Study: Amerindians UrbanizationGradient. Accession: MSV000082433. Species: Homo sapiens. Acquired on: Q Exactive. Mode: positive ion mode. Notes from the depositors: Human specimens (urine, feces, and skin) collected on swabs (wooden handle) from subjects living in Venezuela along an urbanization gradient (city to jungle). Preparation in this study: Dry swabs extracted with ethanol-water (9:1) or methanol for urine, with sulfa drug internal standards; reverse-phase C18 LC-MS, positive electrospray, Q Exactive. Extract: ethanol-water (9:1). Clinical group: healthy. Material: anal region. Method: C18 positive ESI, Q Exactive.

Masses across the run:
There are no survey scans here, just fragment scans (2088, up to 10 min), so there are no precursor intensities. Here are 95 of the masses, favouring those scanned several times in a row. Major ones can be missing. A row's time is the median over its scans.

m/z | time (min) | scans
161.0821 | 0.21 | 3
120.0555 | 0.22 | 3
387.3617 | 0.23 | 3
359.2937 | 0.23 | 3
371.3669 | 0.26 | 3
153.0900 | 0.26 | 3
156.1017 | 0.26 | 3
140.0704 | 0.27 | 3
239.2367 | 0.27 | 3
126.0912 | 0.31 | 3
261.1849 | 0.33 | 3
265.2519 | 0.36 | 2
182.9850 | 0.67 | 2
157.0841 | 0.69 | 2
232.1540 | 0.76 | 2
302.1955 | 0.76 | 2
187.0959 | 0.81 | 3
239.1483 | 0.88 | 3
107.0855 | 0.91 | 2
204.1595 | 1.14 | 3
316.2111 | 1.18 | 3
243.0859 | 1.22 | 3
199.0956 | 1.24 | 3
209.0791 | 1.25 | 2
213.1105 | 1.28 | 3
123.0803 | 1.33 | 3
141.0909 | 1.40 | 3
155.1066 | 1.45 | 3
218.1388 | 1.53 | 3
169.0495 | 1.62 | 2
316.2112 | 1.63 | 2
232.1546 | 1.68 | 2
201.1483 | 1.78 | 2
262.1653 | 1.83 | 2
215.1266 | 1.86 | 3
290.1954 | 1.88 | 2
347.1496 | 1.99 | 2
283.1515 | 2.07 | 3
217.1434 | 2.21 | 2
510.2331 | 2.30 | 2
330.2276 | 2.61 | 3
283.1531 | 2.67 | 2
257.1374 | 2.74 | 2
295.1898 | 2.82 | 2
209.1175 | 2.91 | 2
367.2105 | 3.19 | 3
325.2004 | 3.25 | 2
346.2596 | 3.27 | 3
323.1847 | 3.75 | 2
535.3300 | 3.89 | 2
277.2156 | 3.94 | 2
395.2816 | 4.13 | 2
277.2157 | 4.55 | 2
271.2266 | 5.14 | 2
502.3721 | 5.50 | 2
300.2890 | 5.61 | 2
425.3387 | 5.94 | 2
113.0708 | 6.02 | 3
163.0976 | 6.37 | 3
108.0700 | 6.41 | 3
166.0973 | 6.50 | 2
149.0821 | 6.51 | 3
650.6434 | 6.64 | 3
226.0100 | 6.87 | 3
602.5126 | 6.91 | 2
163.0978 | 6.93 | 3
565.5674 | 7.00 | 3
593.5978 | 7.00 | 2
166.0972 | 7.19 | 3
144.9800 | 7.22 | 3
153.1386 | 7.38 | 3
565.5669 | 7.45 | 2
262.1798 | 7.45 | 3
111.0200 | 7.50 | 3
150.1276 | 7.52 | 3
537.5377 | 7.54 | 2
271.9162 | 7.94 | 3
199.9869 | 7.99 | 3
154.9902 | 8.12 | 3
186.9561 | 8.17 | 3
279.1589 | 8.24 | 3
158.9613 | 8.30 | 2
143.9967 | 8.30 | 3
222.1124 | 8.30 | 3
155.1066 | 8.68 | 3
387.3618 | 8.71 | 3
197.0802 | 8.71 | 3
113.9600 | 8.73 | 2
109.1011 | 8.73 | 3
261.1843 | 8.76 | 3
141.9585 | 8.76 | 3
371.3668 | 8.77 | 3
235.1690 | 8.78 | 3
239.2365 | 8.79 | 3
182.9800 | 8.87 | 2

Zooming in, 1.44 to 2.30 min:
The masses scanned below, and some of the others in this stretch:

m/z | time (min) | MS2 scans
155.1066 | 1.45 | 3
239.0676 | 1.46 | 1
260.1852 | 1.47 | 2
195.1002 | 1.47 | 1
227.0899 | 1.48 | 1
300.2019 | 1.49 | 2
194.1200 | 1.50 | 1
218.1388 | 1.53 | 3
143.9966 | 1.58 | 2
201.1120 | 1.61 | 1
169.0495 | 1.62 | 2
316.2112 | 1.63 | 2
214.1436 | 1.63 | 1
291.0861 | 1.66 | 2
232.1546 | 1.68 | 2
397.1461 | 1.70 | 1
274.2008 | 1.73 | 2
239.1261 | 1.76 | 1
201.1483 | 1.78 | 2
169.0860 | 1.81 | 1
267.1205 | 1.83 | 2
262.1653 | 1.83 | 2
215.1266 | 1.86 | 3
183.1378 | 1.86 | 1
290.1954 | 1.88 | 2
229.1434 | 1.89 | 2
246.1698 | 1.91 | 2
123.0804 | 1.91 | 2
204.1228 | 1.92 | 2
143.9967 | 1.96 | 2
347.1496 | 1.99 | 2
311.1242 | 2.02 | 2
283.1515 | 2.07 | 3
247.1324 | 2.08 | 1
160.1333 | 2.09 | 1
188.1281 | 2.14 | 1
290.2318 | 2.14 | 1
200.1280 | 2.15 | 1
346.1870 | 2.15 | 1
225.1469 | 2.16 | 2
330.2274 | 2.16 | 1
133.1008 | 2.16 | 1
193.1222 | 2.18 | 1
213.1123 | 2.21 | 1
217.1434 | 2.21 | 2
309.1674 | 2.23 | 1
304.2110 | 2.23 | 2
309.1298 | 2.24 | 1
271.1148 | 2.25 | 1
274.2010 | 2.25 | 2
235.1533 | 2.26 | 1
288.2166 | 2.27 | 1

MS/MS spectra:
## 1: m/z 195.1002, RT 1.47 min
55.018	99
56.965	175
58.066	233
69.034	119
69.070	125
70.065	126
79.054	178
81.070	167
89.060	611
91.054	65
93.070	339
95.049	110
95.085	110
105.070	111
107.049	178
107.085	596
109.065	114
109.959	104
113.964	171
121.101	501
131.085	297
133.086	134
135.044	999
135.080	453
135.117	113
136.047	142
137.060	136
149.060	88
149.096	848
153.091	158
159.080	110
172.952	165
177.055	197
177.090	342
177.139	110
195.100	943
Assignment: Precursor loses H2O to 177.090, C2H2O to 153.091, C2H4O2 to 135.080, CH2O2 + H2O to 131.085. Small ions: 135.117 C10H15+, 131.085 C10H11+, 107.085 C8H11+, 105.070 C8H9+, 95.085 C7H11+, 93.070 C7H9+, 91.054 C7H7+, 89.060 C4H9O2+, 81.070 C6H9+, 79.054 C6H7+, 70.065 C4H8N+, 69.070 C5H9+, 69.034 C4H5O+, 58.066 C3H8N+, 55.018 C3H3O+. Possible markers: 89.060 (polyethylene glycol unit).

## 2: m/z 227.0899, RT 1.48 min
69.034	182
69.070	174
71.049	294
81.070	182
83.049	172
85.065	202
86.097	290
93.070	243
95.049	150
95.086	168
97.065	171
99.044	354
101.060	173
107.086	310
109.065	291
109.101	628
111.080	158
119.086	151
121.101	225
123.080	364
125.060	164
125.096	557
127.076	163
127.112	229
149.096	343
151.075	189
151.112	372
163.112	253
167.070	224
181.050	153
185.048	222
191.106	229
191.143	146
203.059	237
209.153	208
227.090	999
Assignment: Precursor loses C2H4O2 to 167.070. Small ions: 127.076 C7H11O2+, 119.086 C9H11+, 109.101 C8H13+, 107.086 C8H11+, 95.086 C7H11+, 93.070 C7H9+, 81.070 C6H9+, 71.049 C4H7O+, 69.070 C5H9+, 69.034 C4H5O+.

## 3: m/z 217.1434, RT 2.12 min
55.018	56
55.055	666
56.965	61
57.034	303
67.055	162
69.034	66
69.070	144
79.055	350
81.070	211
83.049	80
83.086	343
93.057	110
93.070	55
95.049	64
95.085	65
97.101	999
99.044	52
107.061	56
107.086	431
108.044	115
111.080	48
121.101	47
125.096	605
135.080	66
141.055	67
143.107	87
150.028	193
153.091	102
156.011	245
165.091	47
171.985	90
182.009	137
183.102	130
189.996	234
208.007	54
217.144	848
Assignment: A weak lead: MG 8:1, C11H20O4, [M+H]+. Confidence 0.54.
Peak assignments: m/z 55.018 C3H3O+ (C8H18O3 lost); m/z 55.055 C4H7+ (C7H14O4 lost); m/z 57.034 C3H5O+ (C8H16O3 lost); m/z 67.055 C5H7+ (C6H14O4 lost); m/z 69.034 C4H5O+ (C7H16O3 lost); m/z 69.070 C5H9+ (C6H12O4 lost); m/z 79.055 C6H7+; m/z 81.070 C6H9+ (C5H12O4 lost); m/z 83.049 C5H7O+ (C6H14O3 lost); m/z 83.086 C6H11+ (C5H10O4 lost); m/z 93.070 C7H9+; m/z 95.049 C6H7O+; m/z 95.085 C7H11+ (C4H10O4 lost); m/z 97.101 C7H13+ (C4H8O4 lost); m/z 99.044 C5H7O2+ (C6H14O2 lost); m/z 107.086 C8H11+; m/z 111.080 C7H11O+ (C4H10O3 lost); m/z 135.080 C9H11O+; m/z 143.107 C8H15O2+ (C3H6O2 lost); m/z 153.091 C9H13O2+; m/z 165.091 C10H13O2+; m/z 183.102 C10H15O3+; m/z 217.144 C11H21O4+ (precursor)

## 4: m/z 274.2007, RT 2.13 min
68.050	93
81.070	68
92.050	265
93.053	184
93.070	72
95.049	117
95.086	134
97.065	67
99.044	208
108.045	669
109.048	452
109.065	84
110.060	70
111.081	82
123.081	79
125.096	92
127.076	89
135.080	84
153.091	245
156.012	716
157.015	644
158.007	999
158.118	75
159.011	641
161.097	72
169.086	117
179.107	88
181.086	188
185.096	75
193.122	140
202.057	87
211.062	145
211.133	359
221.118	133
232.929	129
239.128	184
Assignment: Tentative composition C14H28NO4+. A better scan would help confirm this. Much of the strong signal is not assigned to this ion.

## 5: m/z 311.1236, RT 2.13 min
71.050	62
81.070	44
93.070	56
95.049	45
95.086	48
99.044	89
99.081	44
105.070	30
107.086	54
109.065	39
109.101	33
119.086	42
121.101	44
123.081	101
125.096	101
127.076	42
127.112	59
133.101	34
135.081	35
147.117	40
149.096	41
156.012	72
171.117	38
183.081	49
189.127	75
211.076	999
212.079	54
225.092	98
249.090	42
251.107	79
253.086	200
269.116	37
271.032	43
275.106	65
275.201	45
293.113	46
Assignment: Small ions: 107.086 C8H11+, 93.070 C7H9+, 71.050 C4H7O+.

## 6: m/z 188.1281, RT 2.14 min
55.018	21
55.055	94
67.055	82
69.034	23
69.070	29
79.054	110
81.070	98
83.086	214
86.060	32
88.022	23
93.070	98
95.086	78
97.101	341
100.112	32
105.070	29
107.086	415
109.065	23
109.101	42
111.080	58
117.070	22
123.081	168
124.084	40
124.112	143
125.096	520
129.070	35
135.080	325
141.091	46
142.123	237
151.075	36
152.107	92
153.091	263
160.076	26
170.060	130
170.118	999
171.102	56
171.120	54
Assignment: [M+H]+ of C9H17NO3; best candidate, uncertain: 9-amino-9-oxononanoic acid, NC(=O)CCCCCCCC(=O)O. Confidence 0.51. Class: Fatty Acyls.
Candidates for C9H17NO3 [M+H]+, with the chance of each: 9-amino-9-oxononanoic acid, NC(=O)CCCCCCCC(=O)O, p=51%; 8-amino-7-oxononanoic acid, CC(N)C(=O)CCCCCC(=O)O, p=7%; 8-amino-2-methyl-8-oxooctanoic acid, CC(CCCCCC(N)=O)C(=O)O, p=5%; none of these, p=37%
Peak assignments: m/z 55.055 C4H7+ (C5H11NO3 lost); m/z 67.055 C5H7+ (C4H11NO3 lost); m/z 79.054 C6H7+; m/z 81.070 C6H9+ (C3H9NO3 lost); m/z 83.086 C6H11+ (C3H7NO3 lost); m/z 93.070 C7H9+; m/z 95.086 C7H11+ (C2H7NO3 lost); m/z 97.101 C7H13+ (C2H5NO3 lost); m/z 107.086 C8H11+; m/z 109.101 C8H13+ (CH5NO3 lost); m/z 111.080 C7H11O+ (C2H7NO2 lost); m/z 124.112 C8H14N+ (CH2O2 + H2O lost); m/z 135.080 C9H11O+ (2 H2O + NH3 lost); m/z 141.091 C8H13O2+ (CH5NO lost); m/z 142.123 C8H16NO+ (CH2O2 lost); m/z 152.107 C9H14NO+ (2 H2O lost); m/z 153.091 C9H13O2+ (H2O + NH3 lost); m/z 170.118 C9H16NO2+ (H2O lost); m/z 171.102 C9H15O3+ (NH3 lost)

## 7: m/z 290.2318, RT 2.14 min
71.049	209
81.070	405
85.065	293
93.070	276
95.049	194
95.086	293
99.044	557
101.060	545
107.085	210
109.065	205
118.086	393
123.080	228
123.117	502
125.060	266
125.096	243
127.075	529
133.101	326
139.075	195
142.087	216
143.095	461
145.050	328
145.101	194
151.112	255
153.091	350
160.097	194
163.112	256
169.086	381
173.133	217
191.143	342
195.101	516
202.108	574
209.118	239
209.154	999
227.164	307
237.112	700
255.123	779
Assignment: Tentative composition C15H32NO4+. Confidence 0.61.
Peak assignments: m/z 71.049 C4H7O+; m/z 81.070 C6H9+; m/z 85.065 C5H9O+; m/z 93.070 C7H9+; m/z 95.049 C6H7O+; m/z 95.086 C7H11+; m/z 99.044 C5H7O2+; m/z 101.060 C5H9O2+ (C10H23NO2 lost); m/z 107.085 C8H11+; m/z 109.065 C7H9O+; m/z 123.117 C9H15+; m/z 125.060 C7H9O2+; m/z 127.075 C7H11O2+; m/z 139.075 C8H11O2+; m/z 145.050 C6H9O4+; m/z 145.101 C11H13+; m/z 151.112 C10H15O+; m/z 153.091 C9H13O2+; m/z 160.097 C7H14NO3+ (C8H18O lost); m/z 173.133 C13H17+; m/z 191.143 C13H19O+; m/z 209.154 C13H21O2+; m/z 227.164 C13H23O3+

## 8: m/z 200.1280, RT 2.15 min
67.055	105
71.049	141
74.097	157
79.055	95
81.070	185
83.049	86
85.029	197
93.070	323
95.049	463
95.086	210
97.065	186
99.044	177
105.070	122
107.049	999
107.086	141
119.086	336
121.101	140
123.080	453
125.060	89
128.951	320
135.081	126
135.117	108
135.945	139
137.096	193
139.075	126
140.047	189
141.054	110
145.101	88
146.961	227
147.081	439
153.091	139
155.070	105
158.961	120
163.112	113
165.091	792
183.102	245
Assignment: Tentative composition C10H18NO3+. Confidence 0.78.
Peak assignments: m/z 67.055 C5H7+ (C5H11NO3 lost); m/z 71.049 C4H7O+ (C6H11NO2 lost); m/z 79.055 C6H7+ (C4H11NO3 lost); m/z 81.070 C6H9+ (C4H9NO3 lost); m/z 83.049 C5H7O+ (C5H11NO2 lost); m/z 85.029 C4H5O2+ (C6H13NO lost); m/z 93.070 C7H9+ (C3H9NO3 lost); m/z 95.049 C6H7O+ (C4H11NO2 lost); m/z 95.086 C7H11+ (C3H7NO3 lost); m/z 97.065 C6H9O+ (C4H9NO2 lost); m/z 99.044 C5H7O2+ (C5H11NO lost); m/z 105.070 C8H9+; m/z 107.049 C7H7O+; m/z 107.086 C8H11+ (C2H7NO3 lost); m/z 119.086 C9H11+; m/z 125.060 C7H9O2+ (C3H9NO lost); m/z 135.081 C9H11O+; m/z 137.096 C9H13O+ (CH5NO2 lost); m/z 139.075 C8H11O2+ (C2H7NO lost); m/z 140.047 C7H8O3+•; m/z 141.054 C7H9O3+ (C3H9N lost); m/z 147.081 C10H11O+ (2 H2O + NH3 lost); m/z 153.091 C9H13O2+ (CH5NO lost); m/z 155.070 C8H11O3+ (C2H7N lost); m/z 165.091 C10H13O2+ (H2O + NH3 lost); m/z 183.102 C10H15O3+ (NH3 lost)

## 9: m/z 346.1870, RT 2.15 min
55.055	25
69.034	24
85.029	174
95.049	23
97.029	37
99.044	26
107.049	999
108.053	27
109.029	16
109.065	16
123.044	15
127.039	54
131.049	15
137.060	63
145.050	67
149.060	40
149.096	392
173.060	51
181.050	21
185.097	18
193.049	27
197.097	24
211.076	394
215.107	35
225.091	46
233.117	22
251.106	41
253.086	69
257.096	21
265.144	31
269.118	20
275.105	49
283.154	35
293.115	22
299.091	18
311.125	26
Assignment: C16H28NO7+; most likely C16H24O7 as [M+NH4]+. No structure assigned. A better scan would help confirm this. Confidence 0.86.
Candidates for C16H24O7 [M+NH4]+, with the chance of each: Rhododendrin, CC(CCc1ccc(O)cc1)OC1OC(CO)C(O)C(O)C1O, p=40%; CC(O)CCc1ccc(OC2OC(CO)C(O)C(O)C2O)cc1, p=12%; CC(CCc1ccc(O)cc1)OC1C(O)C(O)OC(CO)C1O, p=3%; none of these, p=45%
Peak assignments: m/z 85.029 C4H5O2+; m/z 107.049 C7H7O+; m/z 127.039 C6H7O3+; m/z 137.060 C8H9O2+; m/z 145.050 C6H9O4+; m/z 149.060 C9H9O2+; m/z 149.096 C10H13O+ (C6H15NO6 lost); m/z 173.060 C11H9O2+

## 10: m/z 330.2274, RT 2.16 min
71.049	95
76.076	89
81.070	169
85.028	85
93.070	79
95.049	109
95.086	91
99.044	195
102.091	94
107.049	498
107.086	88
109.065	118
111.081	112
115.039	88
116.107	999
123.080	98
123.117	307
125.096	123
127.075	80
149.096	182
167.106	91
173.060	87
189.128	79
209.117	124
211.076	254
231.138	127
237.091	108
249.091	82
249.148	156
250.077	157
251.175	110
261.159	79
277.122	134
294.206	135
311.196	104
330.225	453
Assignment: Candidate ion formulas, none certain: C17H32NO5+ 0.30. Precursor loses 2 H2O to 294.206. Small ions: 123.117 C9H15+, 115.039 C5H7O3+, 107.086 C8H11+, 95.086 C7H11+, 93.070 C7H9+, 85.028 C4H5O2+, 81.070 C6H9+, 76.076 C3H10NO+, 71.049 C4H7O+.

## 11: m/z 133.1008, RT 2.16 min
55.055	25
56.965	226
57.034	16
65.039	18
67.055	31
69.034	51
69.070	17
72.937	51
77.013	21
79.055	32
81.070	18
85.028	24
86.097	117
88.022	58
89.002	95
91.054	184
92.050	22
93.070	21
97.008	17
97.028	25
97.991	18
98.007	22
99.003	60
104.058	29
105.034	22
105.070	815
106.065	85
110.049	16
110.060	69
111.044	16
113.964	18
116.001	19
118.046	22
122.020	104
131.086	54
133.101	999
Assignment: Precursor loses C2H4 to 105.070, C3H6 to 91.054. Small ions: 131.086 C10H11+, 105.070 C8H9+, 91.054 C7H7+. Possible markers: 91.054 (benzyl or tropylium).

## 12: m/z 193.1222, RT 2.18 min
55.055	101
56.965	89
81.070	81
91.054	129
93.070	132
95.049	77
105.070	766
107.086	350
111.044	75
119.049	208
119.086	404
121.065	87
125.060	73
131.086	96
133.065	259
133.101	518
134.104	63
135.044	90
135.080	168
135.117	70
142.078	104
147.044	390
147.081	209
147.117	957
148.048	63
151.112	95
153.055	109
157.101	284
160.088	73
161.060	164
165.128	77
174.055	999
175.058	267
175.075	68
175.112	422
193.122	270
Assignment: Ion formula C12H17O2+; adduct and structure open. Confidence 0.99.
Peak assignments: m/z 55.055 C4H7+ (C8H10O2 lost); m/z 81.070 C6H9+ (C6H8O2 lost); m/z 91.054 C7H7+ (C5H10O2 lost); m/z 93.070 C7H9+ (C5H8O2 lost); m/z 95.049 C6H7O+ (C6H10O lost); m/z 105.070 C8H9+ (C4H8O2 lost); m/z 107.086 C8H11+ (C4H6O2 lost); m/z 111.044 C6H7O2+ (C6H10 lost); m/z 119.049 C8H7O+ (C4H10O lost); m/z 119.086 C9H11+ (C3H6O2 lost); m/z 121.065 C8H9O+ (C4H8O lost); m/z 125.060 C7H9O2+ (C5H8 lost); m/z 131.086 C10H11+ (C2H6O2 lost); m/z 133.065 C9H9O+ (C3H8O lost); m/z 135.044 C8H7O2+ (C4H10 lost); m/z 135.080 C9H11O+ (C3H6O lost); m/z 135.117 C10H15+ (C2H2O2 lost); m/z 142.078 C11H10+•; m/z 147.081 C10H11O+ (C2H6O lost); m/z 147.117 C11H15+ (CH2O2 lost); m/z 151.112 C10H15O+ (C2H2O lost); m/z 157.101 C12H13+ (2 H2O lost); m/z 165.128 C11H17O+ (CO lost); m/z 175.112 C12H15O+ (H2O lost); m/z 193.122 C12H17O2+ (precursor)

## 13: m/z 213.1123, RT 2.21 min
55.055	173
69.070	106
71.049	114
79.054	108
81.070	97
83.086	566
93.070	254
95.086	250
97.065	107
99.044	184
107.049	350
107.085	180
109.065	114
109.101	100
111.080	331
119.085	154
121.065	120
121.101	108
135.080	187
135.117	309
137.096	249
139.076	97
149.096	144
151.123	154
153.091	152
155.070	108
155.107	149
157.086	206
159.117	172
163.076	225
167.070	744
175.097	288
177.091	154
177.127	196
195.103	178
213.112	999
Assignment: C11H17O4+; most likely C11H16O4 as [M+H]+. No structure assigned. Confidence 0.85.
Peak assignments: m/z 55.055 C4H7+ (C7H10O4 lost); m/z 69.070 C5H9+ (C6H8O4 lost); m/z 71.049 C4H7O+ (C7H10O3 lost); m/z 79.054 C6H7+ (C5H10O4 lost); m/z 81.070 C6H9+ (C5H8O4 lost); m/z 83.086 C6H11+ (C5H6O4 lost); m/z 93.070 C7H9+ (C4H8O4 lost); m/z 95.086 C7H11+ (C4H6O4 lost); m/z 97.065 C6H9O+ (C5H8O3 lost); m/z 99.044 C5H7O2+ (C6H10O2 lost); m/z 107.049 C7H7O+ (C4H10O3 lost); m/z 107.085 C8H11+ (C3H6O4 lost); m/z 109.065 C7H9O+ (C4H8O3 lost); m/z 109.101 C8H13+ (C3H4O4 lost); m/z 111.080 C7H11O+ (C4H6O3 lost); m/z 119.085 C9H11+ (C2H6O4 lost); m/z 121.065 C8H9O+ (C3H8O3 lost); m/z 135.080 C9H11O+ (C2H6O3 lost); m/z 135.117 C10H15+ (CH2O4 lost); m/z 137.096 C9H13O+ (C2H4O3 lost); m/z 139.076 C8H11O2+ (C3H6O2 lost); m/z 149.096 C10H13O+ (CH2O2 + H2O lost); m/z 153.091 C9H13O2+ (C2H4O2 lost); m/z 155.070 C8H11O3+ (C3H6O lost); m/z 155.107 C9H15O2+ (C2H2O2 lost); m/z 157.086 C8H13O3+ (C3H4O lost); m/z 163.076 C10H11O2+; m/z 167.070 C9H11O3+ (C2H6O lost); m/z 175.097 C8H15O4+ (C3H2 lost); m/z 177.091 C11H13O2+ (2 H2O lost); m/z 213.112 C11H17O4+ (precursor)

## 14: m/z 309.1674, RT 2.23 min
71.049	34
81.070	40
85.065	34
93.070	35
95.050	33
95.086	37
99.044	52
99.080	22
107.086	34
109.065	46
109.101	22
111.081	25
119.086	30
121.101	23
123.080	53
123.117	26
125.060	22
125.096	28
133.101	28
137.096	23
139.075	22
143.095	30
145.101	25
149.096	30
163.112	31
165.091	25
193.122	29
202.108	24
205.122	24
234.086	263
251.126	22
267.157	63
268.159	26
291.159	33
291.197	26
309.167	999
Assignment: Tentative composition C15H26NaO5+. Confidence 0.64.
Peak assignments: m/z 71.049 C4H7O+; m/z 81.070 C6H9+; m/z 85.065 C5H9O+; m/z 93.070 C7H9+; m/z 95.050 C6H7O+; m/z 95.086 C7H11+; m/z 99.044 C5H7O2+; m/z 99.080 C6H11O+; m/z 107.086 C8H11+; m/z 109.065 C7H9O+; m/z 109.101 C8H13+; m/z 111.081 C7H11O+ (C8H15NaO4 lost); m/z 119.086 C9H11+; m/z 123.117 C9H15+ (C6H11NaO5 lost); m/z 125.060 C7H9O2+ (C8H17NaO3 lost); m/z 137.096 C9H13O+ (C6H13NaO4 lost); m/z 139.075 C8H11O2+ (C7H15NaO3 lost); m/z 145.101 C11H13+; m/z 149.096 C10H13O+; m/z 163.112 C11H15O+; m/z 165.091 C10H13O2+; m/z 193.122 C12H17O2+; m/z 205.122 C13H17O2+; m/z 251.126 C12H20NaO4+ (C3H6O lost); m/z 267.157 C13H24NaO4+ (C2H2O lost); m/z 309.167 C15H26NaO5+ (precursor)

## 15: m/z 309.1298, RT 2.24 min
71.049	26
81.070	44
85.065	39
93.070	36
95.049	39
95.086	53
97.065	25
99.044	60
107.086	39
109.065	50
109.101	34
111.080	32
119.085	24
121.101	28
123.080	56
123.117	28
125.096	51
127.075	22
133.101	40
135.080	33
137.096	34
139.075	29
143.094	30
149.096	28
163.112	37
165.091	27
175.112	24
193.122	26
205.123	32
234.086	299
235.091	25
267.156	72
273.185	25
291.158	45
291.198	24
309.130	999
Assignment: C14H22NaO6+; most likely C14H22O6 as [M+Na]+. No structure assigned. Confidence 0.92. Class: Benzene and substituted derivatives. A better scan would help confirm this.
Candidates for C14H22O6 [M+Na]+, with the chance of each: COc1cc(CCCO)cc(OC)c1OC(CO)CO, p=46%; none of these, p=54%
Peak assignments: m/z 71.049 C4H7O+; m/z 81.070 C6H9+; m/z 85.065 C5H9O+; m/z 93.070 C7H9+; m/z 95.049 C6H7O+; m/z 95.086 C7H11+; m/z 97.065 C6H9O+; m/z 99.044 C5H7O2+; m/z 107.086 C8H11+; m/z 109.065 C7H9O+; m/z 109.101 C8H13+; m/z 111.080 C7H11O+ (C7H11NaO5 lost); m/z 119.085 C9H11+ (C5H11NaO6 lost); m/z 123.117 C9H15+ (C5H7NaO6 lost); m/z 127.075 C7H11O2+ (C7H11NaO4 lost); m/z 135.080 C9H11O+ (C5H11NaO5 lost); m/z 137.096 C9H13O+ (C5H9NaO5 lost); m/z 139.075 C8H11O2+ (C6H11NaO4 lost); m/z 149.096 C10H13O+ (C4H9NaO5 lost); m/z 163.112 C11H15O+ (C3H7NaO5 lost); m/z 165.091 C10H13O2+ (C4H9NaO4 lost); m/z 175.112 C12H15O+; m/z 193.122 C12H17O2+ (C2H5NaO4 lost); m/z 205.123 C13H17O2+; m/z 234.086 C11H15NaO4+•; m/z 309.130 C14H22NaO6+ (precursor)

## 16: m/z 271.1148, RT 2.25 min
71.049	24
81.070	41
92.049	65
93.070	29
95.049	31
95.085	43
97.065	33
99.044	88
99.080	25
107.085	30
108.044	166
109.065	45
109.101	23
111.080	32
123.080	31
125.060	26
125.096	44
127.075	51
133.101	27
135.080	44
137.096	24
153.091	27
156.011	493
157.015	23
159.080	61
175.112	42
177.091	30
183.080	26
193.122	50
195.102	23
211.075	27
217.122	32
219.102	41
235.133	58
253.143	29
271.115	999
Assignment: Ion formula C11H20NaO6+; adduct and structure open. This ion alone may not settle the call.

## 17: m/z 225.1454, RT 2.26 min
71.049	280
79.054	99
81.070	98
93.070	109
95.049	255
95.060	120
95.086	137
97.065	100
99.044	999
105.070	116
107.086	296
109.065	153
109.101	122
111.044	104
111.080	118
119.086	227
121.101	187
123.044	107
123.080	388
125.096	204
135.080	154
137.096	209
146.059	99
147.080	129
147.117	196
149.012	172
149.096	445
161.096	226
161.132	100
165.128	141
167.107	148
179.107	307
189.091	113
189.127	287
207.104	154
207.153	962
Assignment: Small ions: 71.049 C4H7O+.

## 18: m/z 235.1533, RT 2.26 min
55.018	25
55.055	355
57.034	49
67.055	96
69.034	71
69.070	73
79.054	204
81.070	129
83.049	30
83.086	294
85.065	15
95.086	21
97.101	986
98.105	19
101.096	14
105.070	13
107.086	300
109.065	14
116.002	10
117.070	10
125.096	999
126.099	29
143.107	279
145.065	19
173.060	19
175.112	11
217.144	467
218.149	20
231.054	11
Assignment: A weak lead: MG 8:0;O, C11H22O5, [M+H]+. Confidence 0.77.
Peak assignments: m/z 55.055 C4H7+ (C7H16O5 lost); m/z 57.034 C3H5O+ (C8H18O4 lost); m/z 67.055 C5H7+; m/z 69.034 C4H5O+; m/z 69.070 C5H9+ (C6H14O5 lost); m/z 79.054 C6H7+; m/z 81.070 C6H9+; m/z 83.086 C6H11+ (C5H12O5 lost); m/z 97.101 C7H13+ (C4H10O5 lost); m/z 107.086 C8H11+; m/z 143.107 C8H15O2+ (C3H8O3 lost); m/z 217.144 C11H21O4+ (H2O lost)

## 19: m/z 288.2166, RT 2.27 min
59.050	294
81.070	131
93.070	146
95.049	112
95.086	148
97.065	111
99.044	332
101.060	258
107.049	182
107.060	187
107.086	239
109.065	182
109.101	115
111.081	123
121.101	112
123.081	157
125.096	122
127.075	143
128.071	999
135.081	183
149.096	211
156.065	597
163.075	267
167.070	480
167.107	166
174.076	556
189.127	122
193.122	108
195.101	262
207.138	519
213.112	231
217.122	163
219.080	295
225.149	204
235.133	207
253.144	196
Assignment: Tentative composition C15H30NO4+. Confidence 0.82.
Peak assignments: m/z 59.050 C3H7O+; m/z 81.070 C6H9+; m/z 93.070 C7H9+; m/z 95.049 C6H7O+; m/z 95.086 C7H11+ (C8H19NO4 lost); m/z 97.065 C6H9O+ (C9H21NO3 lost); m/z 99.044 C5H7O2+ (C10H23NO2 lost); m/z 101.060 C5H9O2+ (C10H21NO2 lost); m/z 107.049 C7H7O+; m/z 107.086 C8H11+; m/z 109.065 C7H9O+; m/z 109.101 C8H13+ (C7H17NO4 lost); m/z 111.081 C7H11O+ (C8H19NO3 lost); m/z 127.075 C7H11O2+ (C8H19NO2 lost); m/z 128.071 C6H10NO2+ (C9H20O2 lost); m/z 135.081 C9H11O+; m/z 149.096 C10H13O+; m/z 156.065 C7H10NO3+; m/z 174.076 C7H12NO4+ (C8H18 lost); m/z 189.127 C13H17O+; m/z 193.122 C12H17O2+; m/z 207.138 C13H19O2+; m/z 225.149 C13H21O3+

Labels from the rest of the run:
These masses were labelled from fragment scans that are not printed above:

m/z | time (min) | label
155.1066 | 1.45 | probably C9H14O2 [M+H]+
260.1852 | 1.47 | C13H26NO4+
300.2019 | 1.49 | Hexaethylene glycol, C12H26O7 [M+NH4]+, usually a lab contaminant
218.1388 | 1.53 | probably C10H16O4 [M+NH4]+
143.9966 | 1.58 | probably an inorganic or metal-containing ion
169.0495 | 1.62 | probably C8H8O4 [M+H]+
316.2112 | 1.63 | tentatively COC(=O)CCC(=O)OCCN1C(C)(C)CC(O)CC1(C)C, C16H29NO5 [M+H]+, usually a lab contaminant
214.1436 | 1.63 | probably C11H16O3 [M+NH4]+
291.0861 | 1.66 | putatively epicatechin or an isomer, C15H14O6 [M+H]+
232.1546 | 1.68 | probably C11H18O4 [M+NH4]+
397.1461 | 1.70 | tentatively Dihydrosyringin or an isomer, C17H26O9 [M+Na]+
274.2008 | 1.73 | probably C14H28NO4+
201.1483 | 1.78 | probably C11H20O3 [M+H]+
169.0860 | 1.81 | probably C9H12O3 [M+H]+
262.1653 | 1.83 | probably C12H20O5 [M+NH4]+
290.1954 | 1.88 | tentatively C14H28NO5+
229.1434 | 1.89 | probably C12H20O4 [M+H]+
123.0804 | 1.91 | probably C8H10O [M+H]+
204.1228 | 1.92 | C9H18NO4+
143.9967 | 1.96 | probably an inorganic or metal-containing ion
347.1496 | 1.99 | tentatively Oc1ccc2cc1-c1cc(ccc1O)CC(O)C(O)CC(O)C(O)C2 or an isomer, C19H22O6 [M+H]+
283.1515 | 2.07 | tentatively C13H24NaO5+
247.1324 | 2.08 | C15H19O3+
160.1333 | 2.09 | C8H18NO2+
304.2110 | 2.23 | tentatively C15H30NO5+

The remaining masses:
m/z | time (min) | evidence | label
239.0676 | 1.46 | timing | probably [M+K]+ of the molecule that gives 218.1388 (C10H16O4)
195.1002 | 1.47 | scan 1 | unlabelled
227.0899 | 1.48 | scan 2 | unlabelled
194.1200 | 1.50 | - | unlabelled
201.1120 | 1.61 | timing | probably [M+H]+ of the molecule that gives 218.1388 (C10H16O4)
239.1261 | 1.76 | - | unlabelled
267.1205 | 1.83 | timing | probably [M+Na]+ of the molecule that gives 262.1653 (C12H20O5)
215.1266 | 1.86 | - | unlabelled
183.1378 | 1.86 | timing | probably [M+H-H2O]+ of the molecule that gives 201.1483 (C11H20O3)
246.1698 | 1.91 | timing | probably [M+NH4]+ of the molecule that gives 229.1434 (C12H20O4)
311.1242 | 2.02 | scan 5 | unlabelled
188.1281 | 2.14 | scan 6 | tentatively 9-amino-9-oxononanoic acid, C9H17NO3 [M+H]+
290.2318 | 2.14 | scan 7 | tentatively C15H32NO4+
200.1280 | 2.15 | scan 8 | tentatively C10H18NO3+
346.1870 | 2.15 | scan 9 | probably C16H24O7 [M+NH4]+
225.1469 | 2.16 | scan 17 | unlabelled
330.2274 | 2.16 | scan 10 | unlabelled
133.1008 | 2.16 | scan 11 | unlabelled
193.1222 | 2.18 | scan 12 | C12H17O2+
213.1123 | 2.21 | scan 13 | probably C11H16O4 [M+H]+
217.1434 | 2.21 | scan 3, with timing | tentatively MG 8:1, C11H20O4 [M+H]+, though it may just be [M+H-H2O]+ of the molecule that gives 235.1533 (tentatively MG 8:0;O)
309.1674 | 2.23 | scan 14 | tentatively C15H26NaO5+
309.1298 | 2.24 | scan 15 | probably C14H22O6 [M+Na]+
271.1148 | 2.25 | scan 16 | probably C11H20NaO6+
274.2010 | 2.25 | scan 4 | tentatively C14H28NO4+ (the spectrum may be mixed)
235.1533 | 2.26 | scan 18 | tentatively MG 8:0;O, C11H22O5 [M+H]+
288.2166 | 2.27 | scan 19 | tentatively C15H30NO4+

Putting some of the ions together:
- At 1.53 min, 3 masses probably come from one molecule, C10H16O4: 218.1388 [M+NH4]+, 201.1120 [M+H]+ and 239.0676 [M+K]+.
- At 1.78 min, 2 masses probably come from one molecule, C11H20O3: 201.1483 [M+H]+ and 183.1378 [M+H-H2O]+.
- At 1.83 min, 2 masses probably come from one molecule, C12H20O5: 262.1653 [M+NH4]+ and 267.1205 [M+Na]+.
- At 1.89 min, 2 masses probably come from one molecule, C12H20O4: 229.1434 [M+H]+ and 246.1698 [M+NH4]+.